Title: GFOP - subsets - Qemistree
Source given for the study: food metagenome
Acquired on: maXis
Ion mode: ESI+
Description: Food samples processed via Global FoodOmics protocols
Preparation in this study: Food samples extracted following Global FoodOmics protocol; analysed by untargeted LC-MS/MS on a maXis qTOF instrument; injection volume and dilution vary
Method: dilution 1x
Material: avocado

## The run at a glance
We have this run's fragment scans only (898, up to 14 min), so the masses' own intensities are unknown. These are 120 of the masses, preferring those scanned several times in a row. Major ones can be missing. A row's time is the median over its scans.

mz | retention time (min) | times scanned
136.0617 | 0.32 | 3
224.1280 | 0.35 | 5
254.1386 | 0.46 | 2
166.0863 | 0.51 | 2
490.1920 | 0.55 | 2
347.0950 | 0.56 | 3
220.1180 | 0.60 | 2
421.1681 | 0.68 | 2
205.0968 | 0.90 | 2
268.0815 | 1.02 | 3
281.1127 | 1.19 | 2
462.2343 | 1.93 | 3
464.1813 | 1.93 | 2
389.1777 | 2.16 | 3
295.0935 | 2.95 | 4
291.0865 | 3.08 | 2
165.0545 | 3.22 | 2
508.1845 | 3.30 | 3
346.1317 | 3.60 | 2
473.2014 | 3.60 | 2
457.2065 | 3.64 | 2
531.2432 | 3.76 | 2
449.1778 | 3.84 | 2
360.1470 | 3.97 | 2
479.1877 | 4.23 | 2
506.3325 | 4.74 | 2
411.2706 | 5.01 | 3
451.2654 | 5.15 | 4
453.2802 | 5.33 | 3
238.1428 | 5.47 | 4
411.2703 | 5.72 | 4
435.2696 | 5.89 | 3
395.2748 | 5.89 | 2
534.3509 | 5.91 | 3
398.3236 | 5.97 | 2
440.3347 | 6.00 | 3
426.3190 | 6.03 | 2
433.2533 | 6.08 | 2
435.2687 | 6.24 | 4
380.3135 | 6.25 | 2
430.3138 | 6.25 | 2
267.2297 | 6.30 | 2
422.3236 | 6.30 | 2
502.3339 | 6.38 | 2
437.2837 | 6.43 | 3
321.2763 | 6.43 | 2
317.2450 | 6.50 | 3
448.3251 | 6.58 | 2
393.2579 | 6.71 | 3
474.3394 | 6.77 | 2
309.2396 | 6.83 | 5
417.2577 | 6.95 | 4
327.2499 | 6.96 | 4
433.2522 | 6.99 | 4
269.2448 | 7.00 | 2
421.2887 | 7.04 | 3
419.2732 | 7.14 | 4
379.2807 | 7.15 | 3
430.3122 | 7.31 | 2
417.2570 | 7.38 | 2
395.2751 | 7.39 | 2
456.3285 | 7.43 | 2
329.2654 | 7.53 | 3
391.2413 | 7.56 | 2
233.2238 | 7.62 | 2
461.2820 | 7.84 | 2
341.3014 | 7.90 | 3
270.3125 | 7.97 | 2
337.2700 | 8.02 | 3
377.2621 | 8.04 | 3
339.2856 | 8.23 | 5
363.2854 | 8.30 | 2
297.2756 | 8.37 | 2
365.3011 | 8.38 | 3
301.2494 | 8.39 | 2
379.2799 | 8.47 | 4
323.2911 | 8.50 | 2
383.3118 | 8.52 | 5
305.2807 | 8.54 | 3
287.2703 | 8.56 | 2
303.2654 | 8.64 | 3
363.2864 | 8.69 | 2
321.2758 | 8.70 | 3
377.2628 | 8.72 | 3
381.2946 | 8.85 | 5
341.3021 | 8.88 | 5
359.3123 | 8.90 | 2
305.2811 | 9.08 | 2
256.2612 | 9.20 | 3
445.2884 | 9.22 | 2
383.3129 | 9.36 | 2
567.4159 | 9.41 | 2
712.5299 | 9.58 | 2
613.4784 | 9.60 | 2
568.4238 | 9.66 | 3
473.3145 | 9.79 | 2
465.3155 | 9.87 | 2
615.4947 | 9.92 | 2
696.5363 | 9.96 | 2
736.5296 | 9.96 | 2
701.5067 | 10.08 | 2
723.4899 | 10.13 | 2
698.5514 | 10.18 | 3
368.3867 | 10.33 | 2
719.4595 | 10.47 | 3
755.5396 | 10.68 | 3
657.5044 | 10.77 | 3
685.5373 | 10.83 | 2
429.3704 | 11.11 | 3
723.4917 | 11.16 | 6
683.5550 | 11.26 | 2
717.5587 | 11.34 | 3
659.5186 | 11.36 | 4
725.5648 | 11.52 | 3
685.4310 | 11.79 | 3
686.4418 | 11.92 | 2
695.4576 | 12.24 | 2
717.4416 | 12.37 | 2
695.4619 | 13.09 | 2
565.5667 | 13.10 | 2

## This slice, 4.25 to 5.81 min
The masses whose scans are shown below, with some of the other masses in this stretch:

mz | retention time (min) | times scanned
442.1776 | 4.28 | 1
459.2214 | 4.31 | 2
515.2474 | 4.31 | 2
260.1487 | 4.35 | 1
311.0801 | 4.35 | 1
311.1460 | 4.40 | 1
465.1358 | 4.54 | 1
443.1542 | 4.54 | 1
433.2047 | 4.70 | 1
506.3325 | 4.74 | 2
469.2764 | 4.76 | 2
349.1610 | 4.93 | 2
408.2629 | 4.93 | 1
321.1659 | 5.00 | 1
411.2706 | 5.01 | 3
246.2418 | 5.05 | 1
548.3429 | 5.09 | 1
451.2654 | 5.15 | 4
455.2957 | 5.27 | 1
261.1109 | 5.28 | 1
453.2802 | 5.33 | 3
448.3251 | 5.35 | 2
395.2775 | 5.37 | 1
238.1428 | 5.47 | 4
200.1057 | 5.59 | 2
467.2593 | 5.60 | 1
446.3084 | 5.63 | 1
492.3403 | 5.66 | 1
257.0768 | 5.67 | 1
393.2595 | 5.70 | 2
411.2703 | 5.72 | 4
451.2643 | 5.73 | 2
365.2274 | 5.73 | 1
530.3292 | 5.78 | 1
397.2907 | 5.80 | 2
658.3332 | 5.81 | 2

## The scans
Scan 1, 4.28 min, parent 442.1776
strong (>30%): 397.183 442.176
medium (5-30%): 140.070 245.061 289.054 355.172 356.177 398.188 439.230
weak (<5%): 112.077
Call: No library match. Tentative formulas, best first: C23H28N3O4S+, score 0.31.

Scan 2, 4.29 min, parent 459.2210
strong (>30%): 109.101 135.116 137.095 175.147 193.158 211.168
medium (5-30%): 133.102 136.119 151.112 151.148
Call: Tentatively CC1=CC(=O)CC(C)(C)C1CCC(C)OC1OC(COC(=O)CC(=O)O)C(O)C(O)C1O or a related isomer (C22H34O10, [M+H]+).
Annotated peaks: 109.101 C8H13+; 133.102 C10H13+; 135.116 C10H15+; 137.095 C9H13O+; 151.112 C10H15O+; 151.148 C11H19+; 175.147 C13H19+; 193.158 C13H21O+; 211.168 C13H23O2+

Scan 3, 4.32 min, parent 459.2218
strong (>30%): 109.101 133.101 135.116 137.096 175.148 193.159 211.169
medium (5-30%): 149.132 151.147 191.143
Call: Tentatively CC1=CC(=O)CC(C)(C)C1CCC(C)OC1OC(COC(=O)CC(=O)O)C(O)C(O)C1O or a related isomer (C22H34O10, [M+H]+). Likely class: Fatty Acyls.
Annotated peaks: 109.101 C8H13+; 133.101 C10H13+; 135.116 C10H15+; 137.096 C9H13O+; 149.132 C11H17+; 151.147 C11H19+; 175.148 C13H19+; 191.143 C13H19O+; 193.159 C13H21O+; 211.169 C13H23O2+

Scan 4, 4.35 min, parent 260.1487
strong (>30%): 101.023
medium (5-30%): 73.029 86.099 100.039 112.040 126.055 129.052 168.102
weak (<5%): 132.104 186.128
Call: [M+H]+ of C12H21NO5; probably 2-[(4-ethoxy-4-oxobutanoyl)amino]-4-methylpentanoic acid, CCOC(=O)CCC(=O)NC(CC(C)C)C(=O)O or a near isomer.
Annotated peaks: 73.029 C3H5O2+; 100.039 C4H6NO2+; 101.023 C4H5O3+; 112.040 C5H6NO2+; 126.055 C6H8NO2+; 132.104 C6H14NO2+; 168.102 C9H14NO2+ loss of C3H8O3

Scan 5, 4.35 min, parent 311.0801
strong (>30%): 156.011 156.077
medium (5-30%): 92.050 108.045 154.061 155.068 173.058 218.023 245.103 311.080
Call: Likely Sulfadimethoxine, COc1cc(NS(=O)(=O)c2ccc(N)cc2)nc(OC)n1 (C12H14N4O4S, [M+H]+). Likely class: Benzene and substituted derivatives.
Possible structures for C12H14N4O4S [M+H]+ (probability): Sulfadimethoxine, COc1cc(NS(=O)(=O)c2ccc(N)cc2)nc(OC)n1, p=0.79; sulphamoprine, COc1cc(OC)nc(NS(=O)(=O)c2ccc(N)cc2)n1, p=0.09; Sulfadoxine, COc1ncnc(NS(=O)(=O)c2ccc(N)cc2)c1OC, p=0.05; not listed, p=0.07
Annotated peaks: 92.050 C6H6N+ (piece *c1ccc(N)cc1); 108.045 C6H6NO+; 154.061 C6H8N3O2+ (piece *Nc1cc(OC)nc(OC)n1); 156.011 C6H6NO2S+ (piece *S(=O)(=O)c1ccc(N)cc1); 156.077 C6H10N3O2+ (piece *Nc1cc(OC)nc(OC)n1); 218.023 C6H8N3O4S+ (piece *S(=O)(=O)Nc1cc(OC)nc(OC)n1); 245.103 C12H13N4O2+ loss of H2O2S; 311.080 C12H15N4O4S+ precursor

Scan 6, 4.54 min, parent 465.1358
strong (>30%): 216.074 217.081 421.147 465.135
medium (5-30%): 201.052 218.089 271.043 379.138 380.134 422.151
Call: Ion C20H26NaO11+, likely [M+Na]+ of C20H26O11; structure open.
Possible structures for C20H26O11 [M+Na]+ (probability): CC=Cc1cc(OC)c(OC2OC(COC(=O)CC(=O)O)C(O)C(O)C2O)c(OC)c1 (in silico), p=0.18; not listed, p=0.82
Annotated peaks: 217.081 C11H14NaO3+; 421.147 C19H26NaO9+ loss of CO2; 465.135 C20H26NaO11+ precursor

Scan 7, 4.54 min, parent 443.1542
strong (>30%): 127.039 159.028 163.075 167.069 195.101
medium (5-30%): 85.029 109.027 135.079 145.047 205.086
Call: Comes out with scan 6, and the two masses fit one molecule, C20H26O11, as [M+Na]+ there and [M+H]+ here. That would make the ion C20H27O11+.
Annotated peaks: 85.029 C4H5O2+; 109.027 C6H5O2+; 127.039 C6H7O3+; 135.079 C9H11O+; 159.028 C6H7O5+; 163.075 C10H11O2+; 167.069 C9H11O3+; 195.101 C11H15O3+; 205.086 C12H13O3+

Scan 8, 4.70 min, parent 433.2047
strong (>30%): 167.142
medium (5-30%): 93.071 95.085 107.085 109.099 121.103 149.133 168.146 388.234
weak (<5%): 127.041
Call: Ion C20H33O10+, likely [M+H]+ of C20H32O10; structure open.
Annotated peaks: 93.071 C7H9+; 95.085 C7H11+; 107.085 C8H11+; 149.133 C11H17+; 167.142 C11H19O+

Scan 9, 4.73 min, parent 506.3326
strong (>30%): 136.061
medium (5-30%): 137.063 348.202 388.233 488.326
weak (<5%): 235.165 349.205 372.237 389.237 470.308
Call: Ion C26H44N5O5+, likely [M+H]+ of C26H43N5O5; structure open.
Possible structures for C26H43N5O5 [M+H]+ (probability): CCCCCCCCCCCCCCCC(=O)OCC1OC(n2cnc3c(N)ncnc32)C(O)C1O, p=0.12; CCCCCCCCCCCCCCCC(=O)C1(n2cnc3c(N)ncnc32)OC(CO)C(O)C1O, p=0.03; not listed, p=0.85
Annotated peaks: 348.202 C17H26N5O3+; 388.233 C20H30N5O3+; 488.326 C26H42N5O4+ loss of H2O

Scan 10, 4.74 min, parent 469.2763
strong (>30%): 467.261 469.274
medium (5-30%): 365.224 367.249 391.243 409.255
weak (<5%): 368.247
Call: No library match. Tentative formulas, best first: C29H41O3S+, score 0.15. Neutral losses: C2H4O2 to 409.255.

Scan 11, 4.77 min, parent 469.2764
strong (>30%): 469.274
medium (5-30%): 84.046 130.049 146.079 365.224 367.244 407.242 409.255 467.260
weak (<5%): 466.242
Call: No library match. No formula scored well. Neutral losses: C2H4O2 to 409.255. Fragments with one fitting formula: 84.046 C4H6NO+.

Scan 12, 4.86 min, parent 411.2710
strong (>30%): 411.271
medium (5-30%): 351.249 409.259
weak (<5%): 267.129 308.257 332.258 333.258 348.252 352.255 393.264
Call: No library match. No formula scored well. Neutral losses: H2O to 393.264, C2H4O2 to 351.249.

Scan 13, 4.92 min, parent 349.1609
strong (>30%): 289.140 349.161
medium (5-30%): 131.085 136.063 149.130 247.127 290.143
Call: [M+H]+ of C19H24O6; best candidate, uncertain: CC(=O)OC1CCC(C)C2(C)C(OC(C)=O)c3c(C)coc3C(=O)C12.
Possible structures for C19H24O6 [M+H]+ (probability): CC(=O)OC1CCC(C)C2(C)C(OC(C)=O)c3c(C)coc3C(=O)C12, p=0.57; not listed, p=0.43
Annotated peaks: 131.085 C10H11+; 289.140 C17H21O4+ loss of C2H4O2; 349.161 C19H25O6+ precursor

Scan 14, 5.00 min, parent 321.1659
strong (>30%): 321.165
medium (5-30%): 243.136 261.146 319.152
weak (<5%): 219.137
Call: Ion formula probably C16H26NaO5+.
Annotated peaks: 261.146 C14H22NaO3+ loss of C2H4O2; 321.165 C16H26NaO5+ precursor

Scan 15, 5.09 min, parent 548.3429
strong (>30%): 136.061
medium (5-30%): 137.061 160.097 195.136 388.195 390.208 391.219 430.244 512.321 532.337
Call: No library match. Tentative formulas, best first: C27H50NO10+, score 0.37.

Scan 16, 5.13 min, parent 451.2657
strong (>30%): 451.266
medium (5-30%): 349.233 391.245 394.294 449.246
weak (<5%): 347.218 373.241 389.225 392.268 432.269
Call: Ion C23H40NaO7+, likely [M+Na]+ of C23H40O7; structure open.
Annotated peaks: 349.233 C19H34NaO4+; 373.241 C23H33O4+; 389.225 C21H34NaO5+ loss of C2H6O2; 391.245 C21H36NaO5+ loss of C2H4O2; 451.266 C23H40NaO7+ precursor

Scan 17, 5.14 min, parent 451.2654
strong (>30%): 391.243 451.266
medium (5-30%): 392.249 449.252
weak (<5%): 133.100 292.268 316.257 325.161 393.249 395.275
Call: Ion C23H40NaO7+, likely [M+Na]+ of C23H40O7; structure open.
Annotated peaks: 391.243 C21H36NaO5+ loss of C2H4O2; 451.266 C23H40NaO7+ precursor

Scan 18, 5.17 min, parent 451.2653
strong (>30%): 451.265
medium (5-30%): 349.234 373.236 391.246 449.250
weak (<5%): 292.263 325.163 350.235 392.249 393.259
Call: Ion C23H40NaO7+, likely [M+Na]+ of C23H40O7; structure open.
Annotated peaks: 391.246 C21H36NaO5+ loss of C2H4O2; 451.265 C23H40NaO7+ precursor

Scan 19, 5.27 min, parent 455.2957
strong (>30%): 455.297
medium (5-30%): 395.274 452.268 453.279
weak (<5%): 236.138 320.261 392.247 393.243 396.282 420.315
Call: Ion C23H44NaO7+, likely [M+Na]+ of C23H44O7; structure open.

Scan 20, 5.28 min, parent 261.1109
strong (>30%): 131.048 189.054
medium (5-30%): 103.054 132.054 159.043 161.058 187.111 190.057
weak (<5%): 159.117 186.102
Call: Ion formula C15H17O4+; adduct and structure open.
Annotated peaks: 103.054 C8H7+; 131.048 C9H7O+; 159.043 C10H7O2+; 159.117 C12H15+; 161.058 C10H9O2+; 187.111 C13H15O+ loss of C2H2O3; 189.054 C11H9O3+ loss of C4H8O

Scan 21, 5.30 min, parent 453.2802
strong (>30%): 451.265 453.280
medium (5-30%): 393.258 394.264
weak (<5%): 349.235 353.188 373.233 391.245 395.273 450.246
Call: Ion C23H42NaO7+, likely [M+Na]+ of C23H42O7; structure open.
Annotated peaks: 393.258 C21H38NaO5+ loss of C2H4O2; 395.273 C21H40NaO5+ loss of C2H2O2; 453.280 C23H42NaO7+ precursor

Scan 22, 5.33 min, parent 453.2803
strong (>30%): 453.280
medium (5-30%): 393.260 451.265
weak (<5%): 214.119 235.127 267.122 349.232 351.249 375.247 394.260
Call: Ion C23H42NaO7+, likely [M+Na]+ of C23H42O7; structure open.
Annotated peaks: 267.122 C12H20NaO5+; 349.232 C19H34NaO4+; 375.247 C21H36NaO4+ loss of C2H6O3; 393.260 C21H38NaO5+ loss of C2H4O2; 453.280 C23H42NaO7+ precursor

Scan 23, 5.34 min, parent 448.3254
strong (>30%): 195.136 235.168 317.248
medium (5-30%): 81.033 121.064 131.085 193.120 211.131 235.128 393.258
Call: Appears at about the same time as scan 21, and the two masses fit one molecule, C23H42O7, as [M+Na]+ there and [M+NH4]+ here. The ion is then C23H46NO7+.
Annotated peaks: 81.033 C5H5O+; 121.064 C8H9O+; 131.085 C10H11+; 193.120 C12H17O2+; 195.136 C12H19O2+; 211.131 C12H19O3+; 235.168 C15H23O2+; 317.248 C21H33O2+

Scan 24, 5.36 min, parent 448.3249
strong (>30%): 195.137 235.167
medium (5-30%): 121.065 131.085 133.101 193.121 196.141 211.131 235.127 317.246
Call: Comes out with scan 21, and together they fit one molecule, C23H42O7, as [M+Na]+ there and [M+NH4]+ here. That would make the ion C23H46NO7+.
Annotated peaks: 121.065 C8H9O+; 131.085 C10H11+; 133.101 C10H13+; 193.121 C12H17O2+; 195.137 C12H19O2+; 211.131 C12H19O3+; 235.167 C15H23O2+; 317.246 C21H33O2+

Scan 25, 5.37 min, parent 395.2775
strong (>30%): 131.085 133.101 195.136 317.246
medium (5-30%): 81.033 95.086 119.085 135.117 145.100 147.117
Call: Ion C23H39O5+, likely [M+H]+ of C23H38O5; structure open.
Annotated peaks: 81.033 C5H5O+; 95.086 C7H11+; 119.085 C9H11+; 131.085 C10H11+; 133.101 C10H13+; 135.117 C10H15+; 145.100 C11H13+; 147.117 C11H15+; 195.136 C12H19O2+; 317.246 C21H33O2+ loss of C2H6O3

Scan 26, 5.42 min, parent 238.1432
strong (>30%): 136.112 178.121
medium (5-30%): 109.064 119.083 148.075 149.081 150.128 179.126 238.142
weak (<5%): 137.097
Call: Ion C13H20NO3+, likely [M+H]+ of C13H19NO3; structure open.
Annotated peaks: 109.064 C7H9O+; 136.112 C9H14N+; 137.097 C9H13O+; 148.075 C9H10NO+ loss of C4H10O2; 150.128 C10H16N+ loss of C3H4O3; 178.121 C11H16NO+ loss of C2H4O2; 238.142 C13H20NO3+ precursor

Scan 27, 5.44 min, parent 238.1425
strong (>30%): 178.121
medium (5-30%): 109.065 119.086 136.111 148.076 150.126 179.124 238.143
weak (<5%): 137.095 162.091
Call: Ion C13H20NO3+, likely [M+H]+ of C13H19NO3; structure open.
Annotated peaks: 109.065 C7H9O+; 119.086 C9H11+; 136.111 C9H14N+; 137.095 C9H13O+; 148.076 C9H10NO+ loss of C4H10O2; 150.126 C10H16N+ loss of C3H4O3; 162.091 C10H12NO+ loss of C3H8O2; 178.121 C11H16NO+ loss of C2H4O2; 238.143 C13H20NO3+ precursor

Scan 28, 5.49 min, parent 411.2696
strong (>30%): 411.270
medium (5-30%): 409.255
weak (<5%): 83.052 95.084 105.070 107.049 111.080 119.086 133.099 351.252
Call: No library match. Tentative formulas, best first: C23H39O6+, score 0.18. Neutral losses: C2H4O2 to 351.252.

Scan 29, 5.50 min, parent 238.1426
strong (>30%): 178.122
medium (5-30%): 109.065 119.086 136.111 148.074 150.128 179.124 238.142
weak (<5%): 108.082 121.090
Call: Ion C13H20NO3+, likely [M+H]+ of C13H19NO3; structure open.
Annotated peaks: 109.065 C7H9O+; 119.086 C9H11+; 136.111 C9H14N+; 148.074 C9H10NO+ loss of C4H10O2; 150.128 C10H16N+ loss of C3H4O3; 178.122 C11H16NO+ loss of C2H4O2; 238.142 C13H20NO3+ precursor

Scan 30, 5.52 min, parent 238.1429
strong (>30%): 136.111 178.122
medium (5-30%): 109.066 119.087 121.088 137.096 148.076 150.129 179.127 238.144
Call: Ion C13H20NO3+, likely [M+H]+ of C13H19NO3; structure open.
Annotated peaks: 109.066 C7H9O+; 119.087 C9H11+; 136.111 C9H14N+; 137.096 C9H13O+; 148.076 C9H10NO+ loss of C4H10O2; 150.129 C10H16N+ loss of C3H4O3; 178.122 C11H16NO+ loss of C2H4O2; 238.144 C13H20NO3+ precursor

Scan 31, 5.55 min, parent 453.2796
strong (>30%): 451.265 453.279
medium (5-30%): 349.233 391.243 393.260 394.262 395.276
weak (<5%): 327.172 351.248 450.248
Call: Ion C23H42NaO7+, likely [M+Na]+ of C23H42O7; structure open.

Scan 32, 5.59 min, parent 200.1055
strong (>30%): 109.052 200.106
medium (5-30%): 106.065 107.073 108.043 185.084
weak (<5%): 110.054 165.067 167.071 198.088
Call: Tentatively 3-(4-methylanilino)phenol, Cc1ccc(Nc2cccc(O)c2)cc1 or a related isomer (C13H13NO, [M+H]+). Likely class: Benzene and substituted derivatives.
Annotated peaks: 106.065 C7H8N+ loss of C6H6O; 108.043 C6H6NO+ loss of C7H8; 200.106 C13H14NO+ precursor

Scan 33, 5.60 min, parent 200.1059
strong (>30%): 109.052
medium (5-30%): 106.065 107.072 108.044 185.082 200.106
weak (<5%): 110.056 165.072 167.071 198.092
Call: Tentatively 3-(4-methylanilino)phenol, Cc1ccc(Nc2cccc(O)c2)cc1 or a related isomer (C13H13NO, [M+H]+).
Annotated peaks: 106.065 C7H8N+ loss of C6H6O; 108.044 C6H6NO+ loss of C7H8; 200.106 C13H14NO+ precursor

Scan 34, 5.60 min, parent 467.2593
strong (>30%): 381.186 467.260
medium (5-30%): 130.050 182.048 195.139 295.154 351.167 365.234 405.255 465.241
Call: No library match. No formula scored well.

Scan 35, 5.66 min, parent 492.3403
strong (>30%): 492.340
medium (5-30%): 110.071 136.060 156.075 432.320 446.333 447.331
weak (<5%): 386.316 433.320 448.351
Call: Ion formula C27H46N3O5+; adduct and structure open.
Annotated peaks: 110.071 C5H8N3+; 136.060 C4H10NO4+; 156.075 C6H10N3O2+; 386.316 C24H40N3O+; 432.320 C25H42N3O3+ loss of C2H4O2; 446.333 C26H44N3O3+ loss of CH2O2; 448.351 C26H46N3O3+ loss of CO2; 492.340 C27H46N3O5+ precursor

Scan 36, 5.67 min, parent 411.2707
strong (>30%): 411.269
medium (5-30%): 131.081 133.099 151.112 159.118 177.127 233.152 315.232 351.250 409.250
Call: Ion formula C21H40NaO6+; adduct and structure open. Another ion of the same compound would help confirm this.
Annotated peaks: 151.112 C10H15O+; 159.118 C12H15+; 177.127 C12H17O+; 233.152 C13H22NaO2+; 351.250 C19H36NaO4+ loss of C2H4O2; 411.269 C21H40NaO6+ precursor

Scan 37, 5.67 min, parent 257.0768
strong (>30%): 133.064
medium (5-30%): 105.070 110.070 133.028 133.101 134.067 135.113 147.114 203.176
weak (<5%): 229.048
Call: [M+Na]+ of C13H14O4; best candidate, uncertain: 1'-Acetoxychavicol acetate, C=CC(OC(C)=O)c1ccc(OC(C)=O)cc1.
Possible structures for C13H14O4 [M+Na]+ (probability): 1'-Acetoxychavicol acetate, C=CC(OC(C)=O)c1ccc(OC(C)=O)cc1, p=0.60; 4-hydroxy cinnamyl alcohol diacetate, CC(=O)OCC=Cc1ccc(OC(C)=O)cc1, p=0.05; not listed, p=0.35
Annotated peaks: 105.070 C8H9+; 133.028 C8H5O2+; 133.101 C10H13+; 229.048 C11H10NaO4+ loss of C2H4

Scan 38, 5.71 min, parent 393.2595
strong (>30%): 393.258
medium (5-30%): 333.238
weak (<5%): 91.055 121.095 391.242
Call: Ion C21H38NaO5+, likely [M+Na]+ of C21H38O5; structure open. This scan alone may not settle the call.
Possible structures for C21H38O5 [M+Na]+ (probability): [(2R,4R)-2-acetyloxy-1-hydroxyheptadec-16-en-4-yl] acetate, C=CCCCCCCCCCCCC(CC(CO)OC(C)=O)OC(C)=O, p=0.08; 1,4r-diacetoxy-2r-hydroxy-n-heptadeca-16-ene, C=CCCCCCCCCCCCC(CC(O)COC(C)=O)OC(C)=O, p=0.03; 8-acetyl-13-acetyloxyheptadecanoic acid, CCCCC(CCCCC(CCCCCCC(=O)O)C(C)=O)OC(C)=O, p=0.03; not listed, p=0.86
Annotated peaks: 91.055 C7H7+; 333.238 C19H34NaO3+ loss of C2H4O2; 393.258 C21H38NaO5+ precursor

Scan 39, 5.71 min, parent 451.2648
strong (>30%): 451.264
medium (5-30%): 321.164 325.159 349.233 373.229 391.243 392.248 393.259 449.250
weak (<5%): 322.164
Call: Ion formula probably C23H40NaO7+.
Annotated peaks: 321.164 C16H26NaO5+; 325.159 C15H26NaO6+; 391.243 C21H36NaO5+ loss of C2H4O2; 451.264 C23H40NaO7+ precursor

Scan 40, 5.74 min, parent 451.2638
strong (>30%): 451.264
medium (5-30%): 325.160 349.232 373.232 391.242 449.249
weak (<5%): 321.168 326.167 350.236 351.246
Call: Ion formula probably C23H40NaO7+.
Annotated peaks: 321.168 C16H26NaO5+; 325.160 C15H26NaO6+; 349.232 C19H34NaO4+; 373.232 C21H34NaO4+ loss of C2H6O3; 391.242 C21H36NaO5+ loss of C2H4O2; 451.264 C23H40NaO7+ precursor

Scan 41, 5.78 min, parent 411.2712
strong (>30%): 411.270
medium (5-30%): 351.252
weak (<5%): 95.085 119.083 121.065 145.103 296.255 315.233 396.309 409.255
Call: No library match. No formula scored well. Neutral losses: C2H4O2 to 351.252.

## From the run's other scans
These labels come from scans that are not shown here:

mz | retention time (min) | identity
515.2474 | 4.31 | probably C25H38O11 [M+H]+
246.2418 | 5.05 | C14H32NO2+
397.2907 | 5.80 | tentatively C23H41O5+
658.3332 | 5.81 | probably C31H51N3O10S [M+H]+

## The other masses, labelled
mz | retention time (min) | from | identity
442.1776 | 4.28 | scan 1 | unlabelled
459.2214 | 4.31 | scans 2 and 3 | tentatively CC1=CC(=O)CC(C)(C)C1CCC(C)OC1OC(COC(=O)CC(=O)O)C(O)C(O)C1O or an isomer, C22H34O10 [M+H]+
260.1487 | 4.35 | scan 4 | likely 2-[(4-ethoxy-4-oxobutanoyl)amino]-4-methylpentanoic acid or an isomer, C12H21NO5 [M+H]+
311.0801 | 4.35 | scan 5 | likely Sulfadimethoxine, C12H14N4O4S [M+H]+, often an added standard
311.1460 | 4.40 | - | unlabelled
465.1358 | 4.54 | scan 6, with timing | probably [M+Na]+ of the molecule that gives 443.1542 (C20H26O11)
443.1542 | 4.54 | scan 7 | probably C20H26O11 [M+H]+
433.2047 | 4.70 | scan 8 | probably C20H32O10 [M+H]+
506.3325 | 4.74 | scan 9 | probably C26H43N5O5 [M+H]+
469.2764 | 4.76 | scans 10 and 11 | unlabelled
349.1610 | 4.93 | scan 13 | tentatively CC(=O)OC1CCC(C)C2(C)C(OC(C)=O)c3c(C)coc3C(=O)C12, C19H24O6 [M+H]+
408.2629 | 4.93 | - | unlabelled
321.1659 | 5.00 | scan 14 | tentatively C16H26NaO5+
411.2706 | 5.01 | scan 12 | unlabelled
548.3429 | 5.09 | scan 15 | unlabelled
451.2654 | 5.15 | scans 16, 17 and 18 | probably C23H40O7 [M+Na]+
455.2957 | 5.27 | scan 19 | probably C23H44O7 [M+Na]+
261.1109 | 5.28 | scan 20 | C15H17O4+
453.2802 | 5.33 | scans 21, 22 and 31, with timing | probably [M+Na]+ of the molecule that gives 448.3251 (C23H42O7)
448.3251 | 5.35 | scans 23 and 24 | probably C23H42O7 [M+NH4]+
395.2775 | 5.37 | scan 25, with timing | probably [M+H-2H2O]+ of the molecule that gives 448.3251 (C23H42O7)
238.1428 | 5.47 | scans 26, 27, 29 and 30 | probably C13H19NO3 [M+H]+
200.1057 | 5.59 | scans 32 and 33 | tentatively 3-(4-methylanilino)phenol or an isomer, C13H13NO [M+H]+
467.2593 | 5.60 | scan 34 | unlabelled
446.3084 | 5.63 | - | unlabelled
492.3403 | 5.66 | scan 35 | C27H46N3O5+
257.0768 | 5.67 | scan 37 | tentatively 1'-Acetoxychavicol acetate, C13H14O4 [M+Na]+
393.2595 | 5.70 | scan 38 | probably C21H38O5 [M+Na]+
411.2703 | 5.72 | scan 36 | probably C21H40NaO6+
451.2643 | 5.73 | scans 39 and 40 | tentatively C23H40NaO7+
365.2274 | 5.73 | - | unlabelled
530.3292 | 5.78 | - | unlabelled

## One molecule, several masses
- At 4.54 min, 2 masses probably come from one molecule, C20H26O11: 443.1542 [M+H]+ and 465.1358 [M+Na]+.
- At 5.35 min, 3 masses probably come from one molecule, C23H42O7: 448.3251 [M+NH4]+, 453.2802 [M+Na]+ and 395.2775 [M+H-2H2O]+.